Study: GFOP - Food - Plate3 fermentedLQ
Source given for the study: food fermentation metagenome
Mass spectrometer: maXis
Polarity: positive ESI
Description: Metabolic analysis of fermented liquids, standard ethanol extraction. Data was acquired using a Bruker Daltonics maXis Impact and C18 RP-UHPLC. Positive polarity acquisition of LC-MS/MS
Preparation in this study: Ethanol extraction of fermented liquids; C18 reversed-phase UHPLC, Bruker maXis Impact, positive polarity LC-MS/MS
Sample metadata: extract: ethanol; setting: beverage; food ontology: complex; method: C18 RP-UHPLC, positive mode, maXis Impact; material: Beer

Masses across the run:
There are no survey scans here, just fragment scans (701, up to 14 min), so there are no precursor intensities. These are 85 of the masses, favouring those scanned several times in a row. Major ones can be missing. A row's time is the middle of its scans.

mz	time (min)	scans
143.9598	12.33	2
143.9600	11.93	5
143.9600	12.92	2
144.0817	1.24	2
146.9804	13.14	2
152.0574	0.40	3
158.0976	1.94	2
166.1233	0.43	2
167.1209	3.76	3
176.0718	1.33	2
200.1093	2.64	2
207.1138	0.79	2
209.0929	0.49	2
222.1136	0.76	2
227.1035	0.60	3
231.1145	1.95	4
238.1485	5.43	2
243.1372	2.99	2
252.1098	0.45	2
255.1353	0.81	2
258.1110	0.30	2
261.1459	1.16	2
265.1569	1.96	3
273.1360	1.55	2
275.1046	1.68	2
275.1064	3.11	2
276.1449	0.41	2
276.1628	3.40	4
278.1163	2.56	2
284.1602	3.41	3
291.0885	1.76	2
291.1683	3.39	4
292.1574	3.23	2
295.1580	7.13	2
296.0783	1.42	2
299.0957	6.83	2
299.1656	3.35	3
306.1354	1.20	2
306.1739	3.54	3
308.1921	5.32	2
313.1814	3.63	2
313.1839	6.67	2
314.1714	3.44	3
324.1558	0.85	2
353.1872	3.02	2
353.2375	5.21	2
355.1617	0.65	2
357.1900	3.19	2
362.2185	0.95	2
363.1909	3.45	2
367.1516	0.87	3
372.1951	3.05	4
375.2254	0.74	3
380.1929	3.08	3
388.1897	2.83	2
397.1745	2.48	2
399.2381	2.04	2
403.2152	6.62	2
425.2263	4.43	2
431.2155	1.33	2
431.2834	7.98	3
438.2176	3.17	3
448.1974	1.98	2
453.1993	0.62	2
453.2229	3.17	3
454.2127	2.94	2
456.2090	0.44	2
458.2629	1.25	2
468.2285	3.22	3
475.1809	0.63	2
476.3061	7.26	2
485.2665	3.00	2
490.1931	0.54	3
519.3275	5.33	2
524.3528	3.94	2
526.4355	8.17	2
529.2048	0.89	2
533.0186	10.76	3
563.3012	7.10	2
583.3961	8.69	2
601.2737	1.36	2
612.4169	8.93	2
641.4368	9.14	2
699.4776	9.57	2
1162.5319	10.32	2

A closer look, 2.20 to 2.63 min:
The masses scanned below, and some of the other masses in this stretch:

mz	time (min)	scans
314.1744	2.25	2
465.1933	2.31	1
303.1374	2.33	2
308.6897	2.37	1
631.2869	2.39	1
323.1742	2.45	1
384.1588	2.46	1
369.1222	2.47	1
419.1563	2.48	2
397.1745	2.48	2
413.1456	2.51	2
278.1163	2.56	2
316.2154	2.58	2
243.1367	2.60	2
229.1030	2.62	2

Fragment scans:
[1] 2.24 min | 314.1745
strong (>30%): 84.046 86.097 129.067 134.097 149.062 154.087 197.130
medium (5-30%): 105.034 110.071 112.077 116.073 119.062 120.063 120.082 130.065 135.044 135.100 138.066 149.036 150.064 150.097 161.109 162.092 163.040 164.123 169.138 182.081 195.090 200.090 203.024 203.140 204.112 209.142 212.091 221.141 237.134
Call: Best ion formula, uncertain: C14H24N3O5+. The call may need more than this one scan. (p = 0.64).
Structure candidates for C14H23N3O5 [M+H]+, most likely first: Thr-Pro-Pro, CC(O)C(N)C(=O)N1CCCC1C(=O)N1CCCC1C(=O)O 39%; none of these 61%
Peak formulas, by exact mass: 221.141 C10H21O5+; 203.140 C9H19N2O3+; 197.130 C10H17N2O2+; 182.081 C9H12NO3+; 163.040 C9H7O3+; 162.092 C10H12NO+; 161.109 C10H13N2+; 154.087 C8H12NO2+; 149.062 C9H9O2+; 149.036 C7H5N2O2+; 138.066 C6H8N3O+; 134.097 C9H12N+; 130.065 C9H8N+; 129.067 C5H9N2O2+; 120.082 C8H10N+; 119.062 C7H7N2+; 112.077 C6H10NO+; 110.071 C5H8N3+; 105.034 C7H5O+; 86.097 C5H12N+; 84.046 C4H6NO+

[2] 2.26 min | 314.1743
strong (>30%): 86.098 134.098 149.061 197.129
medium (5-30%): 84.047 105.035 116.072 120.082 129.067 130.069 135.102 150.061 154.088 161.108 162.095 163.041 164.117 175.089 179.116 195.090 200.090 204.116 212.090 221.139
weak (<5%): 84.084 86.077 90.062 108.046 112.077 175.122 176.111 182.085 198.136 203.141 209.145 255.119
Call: Small ions: 154.088 C8H12NO2+, 134.098 C9H12N+, 120.082 C8H10N+, 116.072 C5H10NO2+, 86.098 C5H12N+.

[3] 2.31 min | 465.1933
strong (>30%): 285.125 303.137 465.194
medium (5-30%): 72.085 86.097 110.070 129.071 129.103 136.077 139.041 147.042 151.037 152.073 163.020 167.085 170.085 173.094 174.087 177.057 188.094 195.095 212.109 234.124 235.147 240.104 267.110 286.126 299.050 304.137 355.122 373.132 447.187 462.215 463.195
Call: Ion C22H29N2O9+, likely [M+H]+ of C22H28N2O9; structure open. (p = 0.91).
Peak formulas, by exact mass: 465.194 precursor; 373.132 C20H21O7+; 355.122 C20H19O6+; 303.137 C16H19N2O4+; 299.050 C11H11N2O8+; 285.125 C16H17N2O3+; 267.110 C10H19O8+; 240.104 C15H14NO2+; 235.147 C13H19N2O2+; 212.109 C14H14NO+; 195.095 C13H11N2+; 188.094 C8H14NO4+; 177.057 C10H9O3+; 173.094 C7H13N2O3+; 167.085 C13H11+; 152.073 C8H10NO2+; 151.037 C3H7N2O5+; 147.042 C4H7N2O4+; 139.041 C7H7O3+; 136.077 C8H10NO+; 129.103 C6H13N2O+; 129.071 C10H9+; 86.097 C5H12N+

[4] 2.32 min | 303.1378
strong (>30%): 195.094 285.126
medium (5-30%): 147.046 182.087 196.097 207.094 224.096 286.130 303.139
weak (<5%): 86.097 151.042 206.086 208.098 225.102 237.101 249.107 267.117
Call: Tentatively Aspergillspin B, OCC(O)C(O)CC(O)c1nccc2c1[nH]c1ccccc12 (C16H18N2O4, [M+H]+). (p = 0.62). Class: Harmala alkaloids.
Structure candidates for C16H18N2O4 [M+H]+, most likely first: Aspergillspin B, OCC(O)C(O)CC(O)c1nccc2c1[nH]c1ccccc12 62%; none of these 38%
Peak formulas, by exact mass: 303.139 precursor; 285.126 C16H17N2O3+; 207.094 C14H11N2+; 195.094 C13H11N2+; 147.046 C9H7O2+

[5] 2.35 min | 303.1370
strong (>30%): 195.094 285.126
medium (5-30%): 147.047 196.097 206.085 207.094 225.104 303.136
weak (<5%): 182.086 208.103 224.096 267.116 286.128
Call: Tentatively Aspergillspin B, OCC(O)C(O)CC(O)c1nccc2c1[nH]c1ccccc12 (C16H18N2O4, [M+H]+). (p = 0.63). Class: Harmala alkaloids.
Structure candidates for C16H18N2O4 [M+H]+, most likely first: Aspergillspin B, OCC(O)C(O)CC(O)c1nccc2c1[nH]c1ccccc12 63%; none of these 37%
Peak formulas, by exact mass: 303.136 precursor; 285.126 C16H17N2O3+; 267.116 C16H15N2O2+; 225.104 C14H13N2O+; 207.094 C14H11N2+; 195.094 C13H11N2+; 147.047 C9H7O2+

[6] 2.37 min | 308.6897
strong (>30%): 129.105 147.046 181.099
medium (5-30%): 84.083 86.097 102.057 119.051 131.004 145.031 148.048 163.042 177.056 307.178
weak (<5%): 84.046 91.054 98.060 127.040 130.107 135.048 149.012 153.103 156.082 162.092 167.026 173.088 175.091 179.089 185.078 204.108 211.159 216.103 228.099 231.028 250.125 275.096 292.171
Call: Small ions: 102.057 C4H8NO2+, 86.097 C5H12N+.

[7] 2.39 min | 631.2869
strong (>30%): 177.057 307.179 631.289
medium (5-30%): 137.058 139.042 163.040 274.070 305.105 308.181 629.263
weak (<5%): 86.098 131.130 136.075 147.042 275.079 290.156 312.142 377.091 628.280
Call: Mass differences fit C12H20O10 to 307.179. Small ions: 131.130 C5H15N4+, 86.098 C5H12N+.

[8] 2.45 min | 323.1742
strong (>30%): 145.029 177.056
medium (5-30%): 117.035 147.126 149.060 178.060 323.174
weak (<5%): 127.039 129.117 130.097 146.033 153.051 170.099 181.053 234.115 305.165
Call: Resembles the [M+H]+ spectrum of Feruloyl agmatine (COc1cc(C=CC(=O)NCCCCN=C(N)N)ccc1O, m/z 307.1765); the precursor differs by +O. Ion C15H23N4O4+, neutral C15H22N4O4. Probably an extra oxygen (hydroxylated or oxidized form); the site is not known. The scaffold is a hypothesis.
Peak formulas, by exact mass: 323.174 precursor; 177.056 C10H9O3+; 149.060 C9H9O2+; 147.126 C5H15N4O+; 145.029 C9H5O2+; 117.035 C8H5O+

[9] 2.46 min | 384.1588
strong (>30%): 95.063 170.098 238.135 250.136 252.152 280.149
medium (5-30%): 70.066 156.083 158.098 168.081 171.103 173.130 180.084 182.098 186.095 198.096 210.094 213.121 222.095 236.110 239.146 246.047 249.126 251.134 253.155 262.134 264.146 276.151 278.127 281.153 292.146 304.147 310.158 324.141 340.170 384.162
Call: Likely calcium adduct ion: CaC16H28N2O6+. (p = 0.57)

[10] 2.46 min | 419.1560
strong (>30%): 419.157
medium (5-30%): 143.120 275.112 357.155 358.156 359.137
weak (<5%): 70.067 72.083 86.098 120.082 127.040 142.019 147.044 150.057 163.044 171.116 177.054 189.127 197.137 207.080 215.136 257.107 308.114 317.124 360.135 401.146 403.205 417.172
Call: Candidate ion formulas, none certain: C22H25ClFN2O3+, score 0.37; C21H25FN2O4P+, score 0.33; C20H21F2N4O4+, score 0.29. Mass differences fit H2O to 401.146, C2H4O2 to 359.137. Small ions: 143.120 C7H15N2O+, 120.082 C8H10N+, 86.098 C5H12N+, 72.083 C4H10N+, 70.067 C4H8N+.

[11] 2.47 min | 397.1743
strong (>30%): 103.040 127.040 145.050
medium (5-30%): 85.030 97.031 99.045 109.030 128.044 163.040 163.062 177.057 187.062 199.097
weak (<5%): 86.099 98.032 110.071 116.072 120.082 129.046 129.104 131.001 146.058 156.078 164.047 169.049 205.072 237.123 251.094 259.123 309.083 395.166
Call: Ion C16H29O11+, likely [M+H]+ of C16H28O11; structure open. (p = 0.96). Class: Saccharolipids.
Peak formulas, by exact mass: 199.097 C10H15O4+; 187.062 C8H11O5+; 177.057 C10H9O3+; 163.062 C6H11O5+; 163.040 C9H7O3+; 145.050 C6H9O4+; 127.040 C6H7O3+; 109.030 C6H5O2+; 103.040 C4H7O3+; 99.045 C5H7O2+; 85.030 C4H5O2+

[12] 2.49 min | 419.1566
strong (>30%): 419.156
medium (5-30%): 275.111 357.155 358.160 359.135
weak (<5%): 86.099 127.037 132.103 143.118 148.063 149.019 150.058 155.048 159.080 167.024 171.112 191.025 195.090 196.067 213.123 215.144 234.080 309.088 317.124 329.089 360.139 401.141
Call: Elutes with scan 11, and together they fit one molecule, C16H28O11, as [M+H]+ there and [M+Na]+ here. That would make the ion C16H28NaO11+.
Structure candidates for C16H28O11 [M+Na]+, most likely first: CC(O)C(C)OC1OC(COC(=O)CC(C)(O)CC(=O)O)C(O)C(O)C1O (in silico) 10%; none of these 90%
Peak formulas, by exact mass: 419.156 precursor; 401.141 C16H26NaO10+; 357.155 C15H26NaO8+; 275.111 C10H20NaO7+; 127.037 C4H8NaO3+

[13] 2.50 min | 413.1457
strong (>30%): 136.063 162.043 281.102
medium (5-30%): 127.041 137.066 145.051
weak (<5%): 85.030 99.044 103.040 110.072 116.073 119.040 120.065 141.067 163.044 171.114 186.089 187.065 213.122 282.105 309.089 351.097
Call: C15H20N6O8, [M+H]+: N6-Threonylcarbamoyladenosine or an isomer (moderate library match). OC(=O)C(NC(=O)Nc1ncnc2c1ncn2C1OC(CO)C(O)C1O)C(C)O. Belongs to Nucleosides, nucleotides, and analogues > Purine nucleosides.
Peak formulas, by exact mass: 281.102 C10H13N6O4+; 162.043 C6H4N5O+; 136.063 C5H6N5+; 120.065 C4H10NO3+; 85.030 C4H5O2+

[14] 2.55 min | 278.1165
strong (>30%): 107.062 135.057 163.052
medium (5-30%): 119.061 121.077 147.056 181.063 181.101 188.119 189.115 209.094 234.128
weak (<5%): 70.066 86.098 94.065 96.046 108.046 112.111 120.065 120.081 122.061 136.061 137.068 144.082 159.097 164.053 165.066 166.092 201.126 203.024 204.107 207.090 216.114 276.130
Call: Candidate ion formulas, none certain: C11H21NO5P+, score 0.35; C13H16N3O4+, score 0.12.

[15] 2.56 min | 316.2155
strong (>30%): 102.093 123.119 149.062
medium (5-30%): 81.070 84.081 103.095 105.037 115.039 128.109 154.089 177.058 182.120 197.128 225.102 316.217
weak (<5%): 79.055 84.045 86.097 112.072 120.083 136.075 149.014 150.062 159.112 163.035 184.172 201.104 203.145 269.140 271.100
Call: Ion C16H30NO5+, likely [M+H]+ of C16H29NO5; structure open. (p = 0.87). Class: Fatty Acyls.
Structure candidates for C16H29NO5 [M+H]+, most likely first: COC(=O)CCC(=O)OCCN1C(C)(C)CC(O)CC1(C)C 21%; COC(=O)CCC(=O)OC1CC(C)(C)N(CCO)C(C)(C)C1 (in silico) 6%; none of these 73%
Peak formulas, by exact mass: 316.217 precursor; 182.120 C10H16NO2+; 154.089 C8H12NO2+; 149.062 C9H9O2+; 128.109 C7H14NO+; 123.119 C9H15+; 115.039 C5H7O3+; 102.093 C5H12NO+; 84.081 C5H10N+; 84.045 C4H6NO+; 81.070 C6H9+

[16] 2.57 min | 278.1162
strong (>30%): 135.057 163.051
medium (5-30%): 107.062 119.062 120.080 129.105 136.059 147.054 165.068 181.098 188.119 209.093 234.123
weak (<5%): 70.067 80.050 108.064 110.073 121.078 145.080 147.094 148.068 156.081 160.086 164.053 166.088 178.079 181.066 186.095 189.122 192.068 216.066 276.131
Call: Candidate ion formulas, none certain: C13H16N3O4+, score 0.30.

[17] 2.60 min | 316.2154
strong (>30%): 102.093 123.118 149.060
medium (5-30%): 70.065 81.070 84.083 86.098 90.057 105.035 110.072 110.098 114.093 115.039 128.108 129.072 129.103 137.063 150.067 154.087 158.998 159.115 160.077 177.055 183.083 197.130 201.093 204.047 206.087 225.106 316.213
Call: Ion C16H30NO5+, likely [M+H]+ of C16H29NO5; structure open. (p = 0.85). Class: Fatty Acyls.
Structure candidates for C16H29NO5 [M+H]+, most likely first: COC(=O)CCC(=O)OCCN1C(C)(C)CC(O)CC1(C)C 21%; COC(=O)CCC(=O)OC1CC(C)(C)N(CCO)C(C)(C)C1 (in silico) 6%; none of these 73%
Peak formulas, by exact mass: 316.213 precursor; 160.077 C10H10NO+; 154.087 C8H12NO2+; 149.060 C9H9O2+; 128.108 C7H14NO+; 123.118 C9H15+; 115.039 C5H7O3+; 114.093 C6H12NO+; 110.098 C7H12N+; 105.035 C7H5O+; 102.093 C5H12NO+; 86.098 C5H12N+; 84.083 C5H10N+; 81.070 C6H9+; 70.065 C4H8N+

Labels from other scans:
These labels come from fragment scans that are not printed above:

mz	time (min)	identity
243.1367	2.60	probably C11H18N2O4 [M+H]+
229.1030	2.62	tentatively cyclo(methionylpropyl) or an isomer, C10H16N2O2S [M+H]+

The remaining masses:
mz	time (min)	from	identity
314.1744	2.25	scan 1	tentatively C14H24N3O5+
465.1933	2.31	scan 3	probably C22H28N2O9 [M+H]+
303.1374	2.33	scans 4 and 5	tentatively Aspergillspin B, C16H18N2O4 [M+H]+
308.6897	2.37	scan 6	unassigned
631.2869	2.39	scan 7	unassigned
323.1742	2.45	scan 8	probably C15H22N4O4 [M+H]+
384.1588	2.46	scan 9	probably a calcium adduct ion
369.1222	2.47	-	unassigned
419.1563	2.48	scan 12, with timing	probably [M+Na]+ of the molecule that gives 397.1745 (C16H28O11)
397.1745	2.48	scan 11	probably C16H28O11 [M+H]+
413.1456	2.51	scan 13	tentatively N6-Threonylcarbamoyladenosine or an isomer, C15H20N6O8 [M+H]+
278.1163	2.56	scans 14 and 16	unassigned
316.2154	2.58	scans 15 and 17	probably C16H29NO5 [M+H]+

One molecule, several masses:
- At 2.48 min, 2 masses probably come from one molecule, C16H28O11: 397.1745 [M+H]+ and 419.1563 [M+Na]+.